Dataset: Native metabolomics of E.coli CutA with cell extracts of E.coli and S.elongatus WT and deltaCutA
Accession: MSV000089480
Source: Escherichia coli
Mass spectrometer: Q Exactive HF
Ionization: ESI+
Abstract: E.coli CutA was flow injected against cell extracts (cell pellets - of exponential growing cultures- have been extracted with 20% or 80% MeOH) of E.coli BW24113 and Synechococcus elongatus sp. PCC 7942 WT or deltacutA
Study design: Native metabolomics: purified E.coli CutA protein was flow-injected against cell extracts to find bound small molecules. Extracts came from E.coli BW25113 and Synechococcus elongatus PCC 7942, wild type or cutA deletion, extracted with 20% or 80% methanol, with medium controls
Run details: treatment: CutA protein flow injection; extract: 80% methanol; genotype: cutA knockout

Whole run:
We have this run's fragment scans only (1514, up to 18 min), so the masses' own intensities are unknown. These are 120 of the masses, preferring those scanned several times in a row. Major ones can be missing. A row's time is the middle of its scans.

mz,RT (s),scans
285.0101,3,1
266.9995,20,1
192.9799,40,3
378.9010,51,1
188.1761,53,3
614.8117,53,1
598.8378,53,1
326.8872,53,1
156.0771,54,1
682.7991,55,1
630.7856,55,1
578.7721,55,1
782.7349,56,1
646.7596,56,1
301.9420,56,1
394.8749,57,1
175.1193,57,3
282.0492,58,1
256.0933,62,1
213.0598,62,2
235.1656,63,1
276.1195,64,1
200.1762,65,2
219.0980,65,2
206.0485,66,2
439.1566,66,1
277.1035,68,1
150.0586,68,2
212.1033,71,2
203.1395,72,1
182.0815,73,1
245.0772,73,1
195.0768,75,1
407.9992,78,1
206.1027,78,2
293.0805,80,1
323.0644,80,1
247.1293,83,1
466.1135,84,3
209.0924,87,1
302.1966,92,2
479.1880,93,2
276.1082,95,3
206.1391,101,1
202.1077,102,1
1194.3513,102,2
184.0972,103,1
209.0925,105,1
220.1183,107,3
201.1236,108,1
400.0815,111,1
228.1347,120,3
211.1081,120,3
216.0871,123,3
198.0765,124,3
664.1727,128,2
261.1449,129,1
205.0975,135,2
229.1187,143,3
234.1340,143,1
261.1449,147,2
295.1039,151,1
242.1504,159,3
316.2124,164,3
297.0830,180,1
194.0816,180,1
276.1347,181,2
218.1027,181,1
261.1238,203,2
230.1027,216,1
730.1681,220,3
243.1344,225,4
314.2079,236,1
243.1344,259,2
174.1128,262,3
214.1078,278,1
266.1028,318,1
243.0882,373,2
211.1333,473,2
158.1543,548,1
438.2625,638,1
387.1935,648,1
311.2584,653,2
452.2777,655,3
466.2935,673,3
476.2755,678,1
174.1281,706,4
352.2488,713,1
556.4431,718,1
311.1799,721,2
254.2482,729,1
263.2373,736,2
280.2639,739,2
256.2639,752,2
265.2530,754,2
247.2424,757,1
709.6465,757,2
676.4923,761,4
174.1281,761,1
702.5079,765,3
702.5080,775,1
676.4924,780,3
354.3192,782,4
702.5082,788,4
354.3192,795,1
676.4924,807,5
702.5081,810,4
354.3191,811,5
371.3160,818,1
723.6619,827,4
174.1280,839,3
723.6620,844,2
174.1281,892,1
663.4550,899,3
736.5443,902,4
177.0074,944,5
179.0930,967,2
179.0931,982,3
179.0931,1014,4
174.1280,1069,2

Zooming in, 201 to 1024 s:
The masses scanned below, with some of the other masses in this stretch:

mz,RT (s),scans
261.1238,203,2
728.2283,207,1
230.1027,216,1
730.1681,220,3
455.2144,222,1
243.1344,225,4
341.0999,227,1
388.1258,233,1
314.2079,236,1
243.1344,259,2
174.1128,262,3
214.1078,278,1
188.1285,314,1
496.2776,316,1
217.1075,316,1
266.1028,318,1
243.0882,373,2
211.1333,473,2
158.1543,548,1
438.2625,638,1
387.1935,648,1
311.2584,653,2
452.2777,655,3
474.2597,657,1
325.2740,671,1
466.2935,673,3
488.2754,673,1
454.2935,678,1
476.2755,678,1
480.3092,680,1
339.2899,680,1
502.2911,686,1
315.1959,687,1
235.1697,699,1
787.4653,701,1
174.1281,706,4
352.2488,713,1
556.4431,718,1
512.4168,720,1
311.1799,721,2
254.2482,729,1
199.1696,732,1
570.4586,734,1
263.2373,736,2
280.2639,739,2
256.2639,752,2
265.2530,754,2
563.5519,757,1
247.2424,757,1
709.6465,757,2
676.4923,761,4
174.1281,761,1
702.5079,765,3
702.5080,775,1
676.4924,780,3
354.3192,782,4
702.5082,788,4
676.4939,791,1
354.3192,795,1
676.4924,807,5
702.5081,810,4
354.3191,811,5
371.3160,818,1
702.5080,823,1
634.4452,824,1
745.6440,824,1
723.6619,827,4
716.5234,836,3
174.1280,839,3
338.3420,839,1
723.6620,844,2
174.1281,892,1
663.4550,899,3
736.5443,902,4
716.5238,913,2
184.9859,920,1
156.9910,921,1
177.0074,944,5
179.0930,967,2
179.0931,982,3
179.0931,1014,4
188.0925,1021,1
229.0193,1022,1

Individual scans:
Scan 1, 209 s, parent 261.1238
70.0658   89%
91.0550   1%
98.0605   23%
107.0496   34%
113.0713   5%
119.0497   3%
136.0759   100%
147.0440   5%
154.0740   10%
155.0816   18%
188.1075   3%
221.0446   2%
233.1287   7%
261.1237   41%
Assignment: [M+H]+ of cyclo(tyrosyl-prolyl) (C14H16N2O3); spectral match. O=C1C(Cc2ccc(O)cc2)N=C(O)C2CCCN12. Compound class: Organic acids and derivatives / Carboxylic acids and derivatives.
Annotated peaks:
- 261.1237 precursor
- 233.1287 C13H17N2O2+ (CO lost)
- 188.1075 C12H14NO+ (C2H3NO2 lost)
- 155.0816 C7H11N2O2+ (C7H6O lost)
- 147.0440 C9H7O2+ (C5H10N2O lost)
- 136.0759 C8H10NO+ tyrosine immonium
- 119.0497 C8H7O+ (C6H10N2O2 lost)
- 113.0713 C5H9N2O+ (C9H8O2 lost)
- 107.0496 C7H7O+ hydroxybenzyl
- 98.0605 C5H8NO+ (C9H9NO2 lost)
- 70.0658 C4H8N+ pyrrolinium (proline/pyrrolidine immonium)

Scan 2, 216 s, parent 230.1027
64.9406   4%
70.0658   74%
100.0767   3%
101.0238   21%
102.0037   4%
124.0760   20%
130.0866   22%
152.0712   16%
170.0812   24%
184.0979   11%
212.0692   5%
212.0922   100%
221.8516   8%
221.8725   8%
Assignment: C10H16NO5+; most likely C10H15NO5 as [M+H]+. No structure assigned. Confidence 0.98.
Annotated peaks:
- 212.0922 C10H14NO4+ (H2O lost)
- 184.0979 C9H14NO3+ (CH2O2 lost)
- 170.0812 C8H12NO3+ (C2H4O2 lost)
- 152.0712 C8H10NO2+ (C2H6O3 lost)
- 130.0866 C6H12NO2+ (C4H4O3 lost)
- 124.0760 C7H10NO+ (C3H6O4 lost)
- 101.0238 C4H5O3+ (C6H11NO2 lost)
- 70.0658 C4H8N+ (C6H8O5 lost)
Structure candidates for C10H15NO5 [M+H]+, most likely first:
- 0.12 4-(2-methoxycarbonylpyrrolidin-1-yl)-4-oxobutanoic acid, COC(=O)C1CCCN1C(=O)CCC(=O)O (in silico)
- 0.88 not listed

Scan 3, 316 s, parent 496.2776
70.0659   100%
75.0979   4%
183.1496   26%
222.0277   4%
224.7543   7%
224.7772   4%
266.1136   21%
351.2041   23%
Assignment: C23H38N5O7+; most likely C23H37N5O7 as [M+H]+. No structure assigned. Confidence 0.92. Class: Polypeptides.
Annotated peaks:
- 351.2041 C17H27N4O4+ (C6H11NO3 lost)
- 266.1136 C12H16N3O4+
- 183.1496 C10H19N2O+
- 70.0659 C4H8N+
Structure candidates for C23H37N5O7 [M+H]+, most likely first:
- 0.08 CCC(C)C(NC(=O)C1CCCN1C(=O)CNC(=O)C1CCC(=O)N1)C(=O)NC(C(=O)O)C(C)C (in silico)
- 0.06 CC(C)CC(NC(=O)C1CCCN1C(=O)CNC(=O)C1CCC(=O)N1)C(=O)NC(C(=O)O)C(C)C (in silico)
- 0.86 not listed

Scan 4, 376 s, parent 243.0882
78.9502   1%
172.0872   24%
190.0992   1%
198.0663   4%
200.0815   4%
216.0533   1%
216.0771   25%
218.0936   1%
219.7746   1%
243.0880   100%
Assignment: Level 2: lumichrome | C12H10N4O2 | [M+H]+ | c12cc(C)c(C)cc1nc1nc(O)nc(O)c1n2 A positional isomer or stereoisomer could give the same spectrum. Belongs to Pteridines and derivatives.
Annotated peaks:
- 243.0880 precursor
- 216.0771 C11H10N3O2+ (HCN lost)
- 198.0663 C11H8N3O+ (CH3NO lost)
- 172.0872 C10H10N3+ (C2HNO2 lost)

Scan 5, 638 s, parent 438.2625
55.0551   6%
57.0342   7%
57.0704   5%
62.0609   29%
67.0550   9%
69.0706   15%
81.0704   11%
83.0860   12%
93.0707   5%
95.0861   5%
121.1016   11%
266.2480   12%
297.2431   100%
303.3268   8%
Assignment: Level 3: LPE 15:1 | C20H40NO7P | [M+H]+. Double-bond position and branching are not determined.
Annotated peaks:
- 297.2431 C18H33O3+ (C2H8NO4P lost)
- 266.2480 C17H32NO+ (C3H9O6P lost)
- 121.1016 C9H13+
- 95.0861 C7H11+
- 93.0707 C7H9+
- 83.0860 C6H11+
- 81.0704 C6H9+
- 69.0706 C5H9+
- 67.0550 C5H7+
- 62.0609 C2H8NO+
- 57.0704 C4H9+
- 57.0342 C3H5O+
- 55.0551 C4H7+

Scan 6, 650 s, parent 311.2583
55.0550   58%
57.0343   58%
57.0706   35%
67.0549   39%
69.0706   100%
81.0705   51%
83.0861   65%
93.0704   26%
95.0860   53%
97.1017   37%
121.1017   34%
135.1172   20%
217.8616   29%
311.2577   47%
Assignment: Ion formula C19H35O3+; adduct and structure open. Confidence 1.00. Class: Glycerolipids.
Annotated peaks:
- 311.2577 precursor
- 135.1172 C10H15+ (C9H20O3 lost)
- 121.1017 C9H13+ (C10H22O3 lost)
- 97.1017 C7H13+
- 95.0860 C7H11+
- 93.0704 C7H9+
- 83.0861 C6H11+
- 81.0705 C6H9+
- 69.0706 C5H9+
- 67.0549 C5H7+
- 57.0706 C4H9+
- 57.0343 C3H5O+
- 55.0550 C4H7+

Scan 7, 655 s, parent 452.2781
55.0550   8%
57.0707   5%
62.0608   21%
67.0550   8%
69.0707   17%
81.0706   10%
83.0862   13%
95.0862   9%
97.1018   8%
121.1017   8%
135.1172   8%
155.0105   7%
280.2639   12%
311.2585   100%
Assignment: Level 3: LPE 16:1 | C21H42NO7P | [M+H]+.
Annotated peaks:
- 311.2585 C19H35O3+ (C2H8NO4P lost)
- 280.2639 C18H34NO+ (C3H9O6P lost)
- 155.0105 C3H8O5P+
- 135.1172 C10H15+
- 121.1017 C9H13+
- 97.1018 C7H13+
- 95.0862 C7H11+
- 83.0862 C6H11+
- 81.0706 C6H9+
- 69.0707 C5H9+
- 67.0550 C5H7+
- 62.0608 C2H8NO+
- 57.0707 C4H9+
- 55.0550 C4H7+

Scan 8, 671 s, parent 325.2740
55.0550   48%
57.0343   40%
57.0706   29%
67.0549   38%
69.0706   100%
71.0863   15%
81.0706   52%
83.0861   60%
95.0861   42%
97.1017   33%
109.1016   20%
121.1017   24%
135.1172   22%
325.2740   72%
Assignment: Ion formula C20H37O3+; adduct and structure open. Confidence 1.00. Class: Glycerolipids. Possibly formed in the source.
Annotated peaks:
- 325.2740 precursor
- 135.1172 C10H15+ (C10H22O3 lost)
- 121.1017 C9H13+
- 109.1016 C8H13+
- 97.1017 C7H13+
- 95.0861 C7H11+
- 83.0861 C6H11+
- 81.0706 C6H9+
- 71.0863 C5H11+
- 69.0706 C5H9+
- 67.0549 C5H7+
- 57.0706 C4H9+
- 57.0343 C3H5O+
- 55.0550 C4H7+

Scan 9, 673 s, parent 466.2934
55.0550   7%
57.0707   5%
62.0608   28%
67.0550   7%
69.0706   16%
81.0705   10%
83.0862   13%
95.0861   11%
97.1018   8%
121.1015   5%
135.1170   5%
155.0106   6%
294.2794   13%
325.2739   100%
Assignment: [M+H]+ of LPE 17:1, C22H44NO7P (rule-based lipid annotation).
Annotated peaks:
- 325.2739 C20H37O3+ (C2H8NO4P lost)
- 294.2794 C19H36NO+ (C3H9O6P lost)
- 155.0106 C3H8O5P+
- 135.1170 C10H15+
- 121.1015 C9H13+
- 97.1018 C7H13+
- 95.0861 C7H11+
- 83.0862 C6H11+
- 81.0705 C6H9+
- 69.0706 C5H9+
- 67.0550 C5H7+
- 62.0608 C2H8NO+
- 57.0707 C4H9+
- 55.0550 C4H7+

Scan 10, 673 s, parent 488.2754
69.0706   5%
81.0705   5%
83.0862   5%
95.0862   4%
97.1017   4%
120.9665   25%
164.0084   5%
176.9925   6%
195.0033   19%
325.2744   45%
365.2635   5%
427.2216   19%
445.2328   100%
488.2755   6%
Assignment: Comes out with scan 9, and together they fit one molecule, C22H44NO7P, as [M+H]+ there and [M+Na]+ here. So this ion is probably C22H44NNaO7P+.
Annotated peaks:
- 488.2755 precursor
- 445.2328 C20H39NaO7P+ (C2H5N lost)
- 325.2744 C20H37O3+ (C2H7NNaO4P lost)
- 195.0033 C3H9NaO6P+
- 176.9925 C3H7NaO5P+
- 164.0084 C2H8NNaO4P+
- 97.1017 C7H13+
- 95.0862 C7H11+
- 83.0862 C6H11+
- 81.0705 C6H9+
- 69.0706 C5H9+

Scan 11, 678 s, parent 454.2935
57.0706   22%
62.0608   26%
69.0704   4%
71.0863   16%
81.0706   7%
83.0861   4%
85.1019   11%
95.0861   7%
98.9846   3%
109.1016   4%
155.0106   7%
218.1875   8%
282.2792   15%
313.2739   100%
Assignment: Level 3: LPE 16:0 | C21H44NO7P | [M+H]+.
Annotated peaks:
- 313.2739 C19H37O3+ (C2H8NO4P lost)
- 282.2792 C18H36NO+ (C3H9O6P lost)
- 155.0106 C3H8O5P+
- 109.1016 C8H13+
- 95.0861 C7H11+
- 85.1019 C6H13+
- 83.0861 C6H11+
- 81.0706 C6H9+
- 71.0863 C5H11+
- 62.0608 C2H8NO+
- 57.0706 C4H9+

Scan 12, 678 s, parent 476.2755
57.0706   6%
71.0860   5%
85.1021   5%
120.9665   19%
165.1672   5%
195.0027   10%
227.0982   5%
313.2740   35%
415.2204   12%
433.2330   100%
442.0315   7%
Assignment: Comes out with scan 11, and the two masses fit one molecule, C21H44NO7P, as [M+H]+ there and [M+Na]+ here. Lipid LPE 16:0 (C21H44NO7P, [M+Na]+), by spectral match. (lysophosphatidylethanolamine).
Annotated peaks:
- 433.2330 C19H39NaO7P+ (C2H5N lost)
- 313.2740 C19H37O3+ (C2H7NNaO4P lost)
- 195.0027 C3H9NaO6P+
- 85.1021 C6H13+

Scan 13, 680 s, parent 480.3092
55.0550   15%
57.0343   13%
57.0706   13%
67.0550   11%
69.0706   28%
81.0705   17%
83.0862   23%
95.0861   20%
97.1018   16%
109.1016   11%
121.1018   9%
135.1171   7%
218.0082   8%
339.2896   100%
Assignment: Level 3: LPE 18:1 | C23H46NO7P | [M+H]+. Double-bond position and branching are not determined.
Annotated peaks:
- 339.2896 C21H39O3+ (C2H8NO4P lost)
- 135.1171 C10H15+
- 121.1018 C9H13+
- 109.1016 C8H13+
- 97.1018 C7H13+
- 95.0861 C7H11+
- 83.0862 C6H11+
- 81.0705 C6H9+
- 69.0706 C5H9+
- 67.0550 C5H7+
- 57.0706 C4H9+
- 57.0343 C3H5O+
- 55.0550 C4H7+

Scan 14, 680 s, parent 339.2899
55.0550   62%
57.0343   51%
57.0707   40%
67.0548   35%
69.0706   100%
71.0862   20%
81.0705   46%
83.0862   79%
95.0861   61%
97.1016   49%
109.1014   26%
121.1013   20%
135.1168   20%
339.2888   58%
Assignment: Ion formula C21H39O3+; adduct and structure open. Confidence 1.00. Class: Glycerolipids.
Annotated peaks:
- 339.2888 precursor
- 135.1168 C10H15+
- 121.1013 C9H13+
- 109.1014 C8H13+
- 97.1016 C7H13+
- 95.0861 C7H11+
- 83.0862 C6H11+
- 81.0705 C6H9+
- 71.0862 C5H11+
- 69.0706 C5H9+
- 67.0548 C5H7+
- 57.0707 C4H9+
- 57.0343 C3H5O+
- 55.0550 C4H7+

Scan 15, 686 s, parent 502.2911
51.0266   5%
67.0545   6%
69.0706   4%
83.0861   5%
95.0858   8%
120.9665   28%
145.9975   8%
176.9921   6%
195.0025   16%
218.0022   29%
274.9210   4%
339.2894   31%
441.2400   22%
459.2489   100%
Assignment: C23H46NNaO7P+; most likely C23H46NO7P as [M+Na]+. No structure assigned. Confidence 0.97. Class: Glycerophospholipids.
Annotated peaks:
- 459.2489 C21H41NaO7P+ (C2H5N lost)
- 441.2400 C21H39NaO6P+ (C2H7NO lost)
- 176.9921 C3H7NaO5P+
- 145.9975 C2H6NNaO3P+
- 95.0858 C7H11+
- 83.0861 C6H11+
- 69.0706 C5H9+
- 67.0545 C5H7+

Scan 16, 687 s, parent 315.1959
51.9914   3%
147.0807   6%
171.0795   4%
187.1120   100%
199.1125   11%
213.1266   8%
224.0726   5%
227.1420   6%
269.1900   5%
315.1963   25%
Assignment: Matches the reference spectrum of 1,4a-dimethyl-9-oxo-7-propan-2-yl-3,4,10,10a-tetrahydro-2H-phenanthrene-1-carboxylic acid. Formula C20H26O3, ion [M+H]+, structure CC(C)c1ccc2c(c1)C(=O)CC1C(C)(C(=O)O)CCCC21C. (Prenol lipids).
Annotated peaks:
- 315.1963 precursor
- 269.1900 C19H25O+ (CH2O2 lost)
- 199.1125 C14H15O+ (C6H12O2 lost)
- 187.1120 C13H15O+ (C7H12O2 lost)
- 147.0807 C10H11O+ (C10H16O2 lost)

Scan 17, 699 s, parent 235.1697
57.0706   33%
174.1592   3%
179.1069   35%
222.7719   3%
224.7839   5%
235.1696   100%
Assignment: C15H23O2+; most likely C15H22O2 as [M+H]+. No structure assigned. Confidence 0.92.
Annotated peaks:
- 235.1696 precursor
- 179.1069 C11H15O2+ (C4H8 lost)
- 57.0706 C4H9+ (C11H14O2 lost)
Structure candidates for C15H22O2 [M+H]+, most likely first:
- 0.38 3,5-Ditert-butyl-4-hydroxybenzaldehyde, CC(C)(C)c1cc(C=O)cc(C(C)(C)C)c1O
- 0.07 3,5-Di-tert-butylsalicylaldehyde, CC(C)(C)c1cc(C=O)c(O)c(C(C)(C)C)c1
- 0.55 not listed

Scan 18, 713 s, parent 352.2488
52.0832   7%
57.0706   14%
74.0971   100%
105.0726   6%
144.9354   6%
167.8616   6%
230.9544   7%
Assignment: Ion formula C20H34NO4+; adduct and structure open. Confidence 0.95.
Annotated peaks:
- 74.0971 C4H12N+
- 57.0706 C4H9+

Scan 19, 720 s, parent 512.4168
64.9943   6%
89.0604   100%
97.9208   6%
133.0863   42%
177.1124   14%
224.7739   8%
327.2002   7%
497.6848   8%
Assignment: C26H58NO8+; most likely C26H54O8 as [M+NH4]+. No structure assigned. Confidence 0.95. Class: Organooxygen compounds.
Annotated peaks:
- 177.1124 C8H17O4+
- 133.0863 C6H13O3+
- 89.0604 C4H9O2+

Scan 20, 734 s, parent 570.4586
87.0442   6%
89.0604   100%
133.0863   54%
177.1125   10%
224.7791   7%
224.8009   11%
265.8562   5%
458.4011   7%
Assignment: C29H64NO9+; most likely C29H60O9 as [M+NH4]+. No structure assigned. Confidence 0.93. Class: Organooxygen compounds.
Annotated peaks:
- 177.1125 C8H17O4+
- 133.0863 C6H13O3+
- 89.0604 C4H9O2+
- 87.0442 C4H7O2+
Structure candidates for C29H60O9 [M+NH4]+, most likely first:
- 0.26 CCCCCCCCCCCC(C)OCCOCCOCCOCCOCCOCCOCCOCCO
- 0.14 CCCCCCCCCCCCCOCCOCCOCCOCCOCCOCCOCCOCCO
- 0.04 CCCCCCCCCCC(CC)OCCOCCOCCOCCOCCOCCOCCOCCO (in silico)
- 0.03 CCCCCCC(CCCCCC)OCCOCCOCCOCCOCCOCCOCCOCCO (in silico)
- 0.53 not listed

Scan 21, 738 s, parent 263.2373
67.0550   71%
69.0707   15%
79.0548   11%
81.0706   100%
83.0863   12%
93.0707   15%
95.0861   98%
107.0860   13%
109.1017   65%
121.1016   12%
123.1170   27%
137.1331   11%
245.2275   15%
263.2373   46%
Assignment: Ion formula C18H31O+; adduct and structure open. Confidence 1.00. Class: Fatty Acyls.
Annotated peaks:
- 263.2373 precursor
- 245.2275 C18H29+ (H2O lost)
- 137.1331 C10H17+ (C8H14O lost)
- 123.1170 C9H15+ (C9H16O lost)
- 121.1016 C9H13+ (C9H18O lost)
- 109.1017 C8H13+ (C10H18O lost)
- 107.0860 C8H11+ (C10H20O lost)
- 95.0861 C7H11+ (C11H20O lost)
- 93.0707 C7H9+ (C11H22O lost)
- 83.0863 C6H11+ (C12H20O lost)
- 81.0706 C6H9+ (C12H22O lost)
- 79.0548 C6H7+ (C12H24O lost)
- 69.0707 C5H9+ (C13H22O lost)
- 67.0550 C5H7+ (C13H24O lost)

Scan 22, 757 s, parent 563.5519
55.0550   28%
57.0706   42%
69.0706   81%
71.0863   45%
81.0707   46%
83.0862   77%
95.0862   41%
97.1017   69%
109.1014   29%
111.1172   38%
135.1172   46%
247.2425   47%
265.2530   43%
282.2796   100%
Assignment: Ion formula C36H71N2O2+; adduct and structure open. Confidence 1.00. Class: Fatty Acyls.
Annotated peaks:
- 282.2796 C18H36NO+
- 265.2530 C18H33O+
- 247.2425 C18H31+
- 135.1172 C10H15+
- 111.1172 C8H15+
- 109.1014 C8H13+
- 97.1017 C7H13+
- 95.0862 C7H11+
- 83.0862 C6H11+
- 81.0707 C6H9+
- 71.0863 C5H11+
- 69.0706 C5H9+
- 57.0706 C4H9+
- 55.0550 C4H7+

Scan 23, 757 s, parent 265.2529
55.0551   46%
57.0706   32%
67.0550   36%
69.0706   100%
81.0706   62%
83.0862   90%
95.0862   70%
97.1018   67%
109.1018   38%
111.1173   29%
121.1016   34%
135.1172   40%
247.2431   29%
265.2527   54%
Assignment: C18H33O+; most likely C18H34O2 as [M+H-H2O]+. No structure assigned. Confidence 0.93. Class: Fatty Acyls.
Annotated peaks:
- 265.2527 precursor
- 247.2431 C18H31+ (H2O lost)
- 135.1172 C10H15+ (C8H18O lost)
- 121.1016 C9H13+ (C9H20O lost)
- 111.1173 C8H15+ (C10H18O lost)
- 109.1018 C8H13+ (C10H20O lost)
- 97.1018 C7H13+ (C11H20O lost)
- 95.0862 C7H11+ (C11H22O lost)
- 83.0862 C6H11+ (C12H22O lost)
- 81.0706 C6H9+ (C12H24O lost)
- 69.0706 C5H9+ (C13H24O lost)
- 67.0550 C5H7+ (C13H26O lost)
- 57.0706 C4H9+
- 55.0551 C4H7+

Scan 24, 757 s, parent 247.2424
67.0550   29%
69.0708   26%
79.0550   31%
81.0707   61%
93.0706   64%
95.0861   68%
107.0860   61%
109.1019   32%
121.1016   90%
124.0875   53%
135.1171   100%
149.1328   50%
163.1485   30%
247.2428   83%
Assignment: Appears at about the same time as scan 23, and together they fit one molecule, C18H34O2, as [M+H-H2O]+ there and [M+H-2H2O]+ here. So this ion is probably C18H31+.
Annotated peaks:
- 247.2428 precursor
- 163.1485 C12H19+ (C6H12 lost)
- 149.1328 C11H17+ (C7H14 lost)
- 135.1171 C10H15+ (C8H16 lost)
- 121.1016 C9H13+ (C9H18 lost)
- 109.1019 C8H13+ (C10H18 lost)
- 107.0860 C8H11+ (C10H20 lost)
- 95.0861 C7H11+ (C11H20 lost)
- 93.0706 C7H9+ (C11H22 lost)
- 81.0707 C6H9+ (C12H22 lost)
- 79.0550 C6H7+ (C12H24 lost)
- 69.0708 C5H9+ (C13H22 lost)
- 67.0550 C5H7+ (C13H24 lost)

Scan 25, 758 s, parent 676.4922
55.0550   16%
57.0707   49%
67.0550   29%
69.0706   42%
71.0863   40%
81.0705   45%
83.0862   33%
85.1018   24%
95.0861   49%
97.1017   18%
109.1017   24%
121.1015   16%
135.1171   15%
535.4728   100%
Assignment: Level 3: PE 31:1 | C36H70NO8P | [M+H]+. Sum composition; the individual chains are not resolved.
Annotated peaks:
- 535.4728 C34H63O4+ (C2H8NO4P lost)
- 135.1171 C10H15+
- 121.1015 C9H13+
- 109.1017 C8H13+
- 97.1017 C7H13+
- 95.0861 C7H11+
- 85.1018 C6H13+
- 83.0862 C6H11+
- 81.0705 C6H9+
- 71.0863 C5H11+
- 69.0706 C5H9+
- 67.0550 C5H7+
- 57.0707 C4H9+
- 55.0550 C4H7+

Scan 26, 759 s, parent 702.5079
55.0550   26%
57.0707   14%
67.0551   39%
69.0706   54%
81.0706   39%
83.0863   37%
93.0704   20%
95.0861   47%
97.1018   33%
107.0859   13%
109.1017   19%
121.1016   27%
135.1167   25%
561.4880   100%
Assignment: [M+H]+ of PE 33:2, C38H72NO8P (rule-based lipid annotation).
Annotated peaks:
- 135.1167 C10H15+
- 121.1016 C9H13+
- 109.1017 C8H13+
- 107.0859 C8H11+
- 97.1018 C7H13+
- 95.0861 C7H11+
- 93.0704 C7H9+
- 83.0863 C6H11+
- 81.0706 C6H9+
- 69.0706 C5H9+
- 67.0551 C5H7+
- 57.0707 C4H9+
- 55.0550 C4H7+

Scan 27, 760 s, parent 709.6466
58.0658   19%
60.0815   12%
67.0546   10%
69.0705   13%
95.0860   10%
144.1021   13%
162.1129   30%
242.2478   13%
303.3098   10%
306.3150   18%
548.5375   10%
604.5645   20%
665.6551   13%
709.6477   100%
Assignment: Low-mass fragments fit 162.1129 C7H16NO3+, 144.1021 C7H14NO2+, 95.0860 C7H11+, 69.0705 C5H9+, 67.0546 C5H7+, 58.0658 C3H8N+.

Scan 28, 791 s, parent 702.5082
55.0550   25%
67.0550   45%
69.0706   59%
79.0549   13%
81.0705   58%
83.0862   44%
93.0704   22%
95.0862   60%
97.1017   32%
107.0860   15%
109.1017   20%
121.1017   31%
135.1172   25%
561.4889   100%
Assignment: phosphatidylethanolamine; PE 33:2; C38H72NO8P; [M+H]+.
Annotated peaks:
- 561.4889 C36H65O4+ (C2H8NO4P lost)
- 135.1172 C10H15+
- 121.1017 C9H13+
- 109.1017 C8H13+
- 107.0860 C8H11+
- 97.1017 C7H13+
- 95.0862 C7H11+
- 93.0704 C7H9+
- 83.0862 C6H11+
- 81.0705 C6H9+
- 79.0549 C6H7+
- 69.0706 C5H9+
- 67.0550 C5H7+
- 55.0550 C4H7+

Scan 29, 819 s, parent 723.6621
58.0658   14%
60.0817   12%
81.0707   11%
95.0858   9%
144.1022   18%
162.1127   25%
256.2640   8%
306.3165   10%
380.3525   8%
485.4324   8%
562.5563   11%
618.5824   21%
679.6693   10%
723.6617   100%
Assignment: Low-mass fragments fit 162.1127 C7H16NO3+, 144.1022 C7H14NO2+, 95.0858 C7H11+. Tentative formulas, best first: C44H87N2O5+, score 0.45.

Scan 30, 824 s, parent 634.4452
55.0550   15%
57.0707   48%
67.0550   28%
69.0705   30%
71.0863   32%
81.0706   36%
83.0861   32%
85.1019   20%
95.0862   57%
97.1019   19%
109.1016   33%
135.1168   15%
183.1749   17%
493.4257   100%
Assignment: phosphatidylethanolamine; PE 28:1; C33H64NO8P; [M+H]+. Sum composition; the individual chains are not resolved.
Annotated peaks:
- 493.4257 C31H57O4+ (C2H8NO4P lost)
- 183.1749 C12H23O+
- 135.1168 C10H15+
- 109.1016 C8H13+
- 97.1019 C7H13+
- 95.0862 C7H11+
- 85.1019 C6H13+
- 83.0861 C6H11+
- 81.0706 C6H9+
- 71.0863 C5H11+
- 69.0705 C5H9+
- 67.0550 C5H7+
- 57.0707 C4H9+
- 55.0550 C4H7+

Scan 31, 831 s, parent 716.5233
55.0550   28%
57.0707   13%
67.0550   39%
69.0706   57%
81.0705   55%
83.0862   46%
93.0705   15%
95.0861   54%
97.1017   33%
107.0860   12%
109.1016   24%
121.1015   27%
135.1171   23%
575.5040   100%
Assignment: Level 3: PE 34:2 | C39H74NO8P | [M+H]+.
Annotated peaks:
- 575.5040 C37H67O4+ (C2H8NO4P lost)
- 135.1171 C10H15+
- 121.1015 C9H13+
- 109.1016 C8H13+
- 107.0860 C8H11+
- 97.1017 C7H13+
- 95.0861 C7H11+
- 93.0705 C7H9+
- 83.0862 C6H11+
- 81.0705 C6H9+
- 69.0706 C5H9+
- 67.0550 C5H7+
- 57.0707 C4H9+
- 55.0550 C4H7+

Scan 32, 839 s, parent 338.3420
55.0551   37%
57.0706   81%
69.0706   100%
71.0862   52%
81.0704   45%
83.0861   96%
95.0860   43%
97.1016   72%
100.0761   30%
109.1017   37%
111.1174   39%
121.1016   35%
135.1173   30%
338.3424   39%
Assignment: [M+H]+ of FA 22:1 amide, C22H43NO; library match, given at the level the spectrum supports. Double-bond position and branching are not determined. (fatty acid amide).
Annotated peaks:
- 338.3424 precursor
- 135.1173 C10H15+
- 121.1016 C9H13+
- 111.1174 C8H15+
- 109.1017 C8H13+
- 100.0761 C5H10NO+
- 97.1016 C7H13+
- 95.0860 C7H11+
- 83.0861 C6H11+
- 81.0704 C6H9+
- 71.0862 C5H11+
- 69.0706 C5H9+
- 57.0706 C4H9+
- 55.0551 C4H7+

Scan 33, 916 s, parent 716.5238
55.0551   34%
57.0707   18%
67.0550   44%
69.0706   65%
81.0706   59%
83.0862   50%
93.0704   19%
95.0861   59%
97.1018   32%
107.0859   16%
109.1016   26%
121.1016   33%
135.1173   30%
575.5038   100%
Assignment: Lipid: PE 34:2 (C39H74NO8P, [M+H]+). Only the total of carbons and double bonds is known.
Annotated peaks:
- 575.5038 C37H67O4+ (C2H8NO4P lost)
- 135.1173 C10H15+
- 121.1016 C9H13+
- 109.1016 C8H13+
- 107.0859 C8H11+
- 97.1018 C7H13+
- 95.0861 C7H11+
- 93.0704 C7H9+
- 83.0862 C6H11+
- 81.0706 C6H9+
- 69.0706 C5H9+
- 67.0550 C5H7+
- 57.0707 C4H9+
- 55.0551 C4H7+

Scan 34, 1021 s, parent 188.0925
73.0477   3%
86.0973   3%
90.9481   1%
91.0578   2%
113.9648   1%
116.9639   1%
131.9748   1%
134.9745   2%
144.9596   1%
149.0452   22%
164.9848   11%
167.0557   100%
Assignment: Likely siloxane background ion. Confidence 0.95.

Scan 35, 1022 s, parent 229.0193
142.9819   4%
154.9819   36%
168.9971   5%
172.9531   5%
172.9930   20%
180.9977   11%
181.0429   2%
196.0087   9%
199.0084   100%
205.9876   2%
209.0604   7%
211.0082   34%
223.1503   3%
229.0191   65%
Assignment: Mass differences fit H2O to 211.0082, CH2O to 199.0084.

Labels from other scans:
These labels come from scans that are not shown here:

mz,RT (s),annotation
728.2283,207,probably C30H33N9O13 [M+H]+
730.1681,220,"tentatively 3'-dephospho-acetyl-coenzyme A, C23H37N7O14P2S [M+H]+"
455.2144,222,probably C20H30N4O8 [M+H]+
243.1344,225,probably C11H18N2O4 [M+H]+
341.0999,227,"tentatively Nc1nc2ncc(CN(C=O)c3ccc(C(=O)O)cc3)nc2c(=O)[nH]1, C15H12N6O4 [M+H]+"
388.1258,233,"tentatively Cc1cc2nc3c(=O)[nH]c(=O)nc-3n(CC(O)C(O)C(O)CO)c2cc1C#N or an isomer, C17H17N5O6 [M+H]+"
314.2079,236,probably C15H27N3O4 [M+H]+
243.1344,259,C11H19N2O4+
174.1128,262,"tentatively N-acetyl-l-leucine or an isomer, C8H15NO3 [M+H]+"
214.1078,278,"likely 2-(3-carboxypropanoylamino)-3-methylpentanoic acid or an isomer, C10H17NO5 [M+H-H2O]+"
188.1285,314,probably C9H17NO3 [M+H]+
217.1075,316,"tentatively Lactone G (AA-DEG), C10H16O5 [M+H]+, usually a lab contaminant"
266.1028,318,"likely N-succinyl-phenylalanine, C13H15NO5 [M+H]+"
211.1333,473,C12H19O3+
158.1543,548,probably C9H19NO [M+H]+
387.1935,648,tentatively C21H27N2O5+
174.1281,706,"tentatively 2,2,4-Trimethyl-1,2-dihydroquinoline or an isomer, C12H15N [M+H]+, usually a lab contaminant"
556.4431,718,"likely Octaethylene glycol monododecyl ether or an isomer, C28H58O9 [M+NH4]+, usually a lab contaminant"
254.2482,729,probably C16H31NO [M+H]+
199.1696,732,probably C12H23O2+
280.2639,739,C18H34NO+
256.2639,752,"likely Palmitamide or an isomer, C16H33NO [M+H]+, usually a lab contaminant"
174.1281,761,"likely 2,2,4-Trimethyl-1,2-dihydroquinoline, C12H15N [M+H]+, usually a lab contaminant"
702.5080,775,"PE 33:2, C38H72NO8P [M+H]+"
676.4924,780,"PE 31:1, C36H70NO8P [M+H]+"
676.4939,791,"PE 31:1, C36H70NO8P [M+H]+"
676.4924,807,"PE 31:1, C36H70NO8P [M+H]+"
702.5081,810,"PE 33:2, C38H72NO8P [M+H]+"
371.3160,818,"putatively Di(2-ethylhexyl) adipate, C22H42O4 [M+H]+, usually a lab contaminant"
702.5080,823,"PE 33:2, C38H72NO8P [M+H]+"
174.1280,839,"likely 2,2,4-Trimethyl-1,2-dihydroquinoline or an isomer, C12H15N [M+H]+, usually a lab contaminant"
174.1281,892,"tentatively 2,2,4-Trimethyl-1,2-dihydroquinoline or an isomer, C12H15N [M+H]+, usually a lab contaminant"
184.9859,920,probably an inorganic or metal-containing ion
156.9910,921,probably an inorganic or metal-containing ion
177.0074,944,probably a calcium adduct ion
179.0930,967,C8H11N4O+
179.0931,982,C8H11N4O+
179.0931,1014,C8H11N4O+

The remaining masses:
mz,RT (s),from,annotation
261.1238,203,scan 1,"putatively cyclo(tyrosyl-prolyl), C14H16N2O3 [M+H]+"
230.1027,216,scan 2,probably C10H15NO5 [M+H]+
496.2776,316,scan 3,probably C23H37N5O7 [M+H]+
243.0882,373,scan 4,"putatively lumichrome, C12H10N4O2 [M+H]+"
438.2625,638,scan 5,"LPE 15:1, C20H40NO7P [M+H]+"
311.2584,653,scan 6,C19H35O3+
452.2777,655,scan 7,"LPE 16:1, C21H42NO7P [M+H]+"
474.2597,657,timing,probably [M+Na]+ of the molecule that gives 452.2777 (LPE 16:1)
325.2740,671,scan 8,C20H37O3+
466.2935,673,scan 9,"LPE 17:1, C22H44NO7P [M+H]+"
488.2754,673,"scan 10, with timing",probably [M+Na]+ of the molecule that gives 466.2935 (LPE 17:1)
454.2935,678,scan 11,"LPE 16:0, C21H44NO7P [M+H]+"
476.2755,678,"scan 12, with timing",probably [M+Na]+ of the molecule that gives 454.2935 (LPE 16:0)
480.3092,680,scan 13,"LPE 18:1, C23H46NO7P [M+H]+"
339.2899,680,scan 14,C21H39O3+
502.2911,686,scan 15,probably C23H46NO7P [M+Na]+
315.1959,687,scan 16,"putatively 1,4a-dimethyl-9-oxo-7-propan-2-yl-3,4,10,10a-tetrahydro-2H-phenanthrene-1-carboxylic acid, C20H26O3 [M+H]+"
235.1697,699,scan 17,probably C15H22O2 [M+H]+
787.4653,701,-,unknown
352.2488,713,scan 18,C20H34NO4+
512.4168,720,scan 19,probably C26H54O8 [M+NH4]+
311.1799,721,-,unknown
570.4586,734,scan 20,probably C29H60O9 [M+NH4]+
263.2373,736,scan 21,C18H31O+
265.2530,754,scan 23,probably C18H34O2 [M+H-H2O]+
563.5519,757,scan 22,C36H71N2O2+
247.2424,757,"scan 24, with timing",probably [M+H-2H2O]+ of the molecule that gives 265.2530 (C18H34O2)
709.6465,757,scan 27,unknown
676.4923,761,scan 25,"PE 31:1, C36H70NO8P [M+H]+"
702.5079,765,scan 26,"PE 33:2, C38H72NO8P [M+H]+"
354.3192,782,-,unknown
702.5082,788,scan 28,"PE 33:2, C38H72NO8P [M+H]+"
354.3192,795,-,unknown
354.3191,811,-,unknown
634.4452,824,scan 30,"PE 28:1, C33H64NO8P [M+H]+"
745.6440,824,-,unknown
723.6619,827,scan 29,unknown
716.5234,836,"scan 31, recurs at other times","PE 34:2, C39H74NO8P [M+H]+ (perhaps background, or a peak's tail)"
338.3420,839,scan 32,"putatively FA 22:1 amide, C22H43NO [M+H]+, usually a lab contaminant"
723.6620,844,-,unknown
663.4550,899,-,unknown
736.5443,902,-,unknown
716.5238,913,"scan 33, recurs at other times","PE 34:2, C39H74NO8P [M+H]+ (perhaps background, or a peak's tail)"
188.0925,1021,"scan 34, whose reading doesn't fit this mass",unknown
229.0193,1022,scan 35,unknown

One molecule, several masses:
- At 655 s, 2 masses probably come from one molecule, LPE 16:1 (C21H42NO7P): 452.2777 [M+H]+ and 474.2597 [M+Na]+.
- At 673 s, 2 masses probably come from one molecule, LPE 17:1 (C22H44NO7P): 466.2935 [M+H]+ and 488.2754 [M+Na]+.
- At 678 s, 2 masses probably come from one molecule, LPE 16:0 (C21H44NO7P): 454.2935 [M+H]+ and 476.2755 [M+Na]+.
- At 754 s, 2 masses probably come from one molecule, C18H34O2: 265.2530 [M+H-H2O]+ and 247.2424 [M+H-2H2O]+.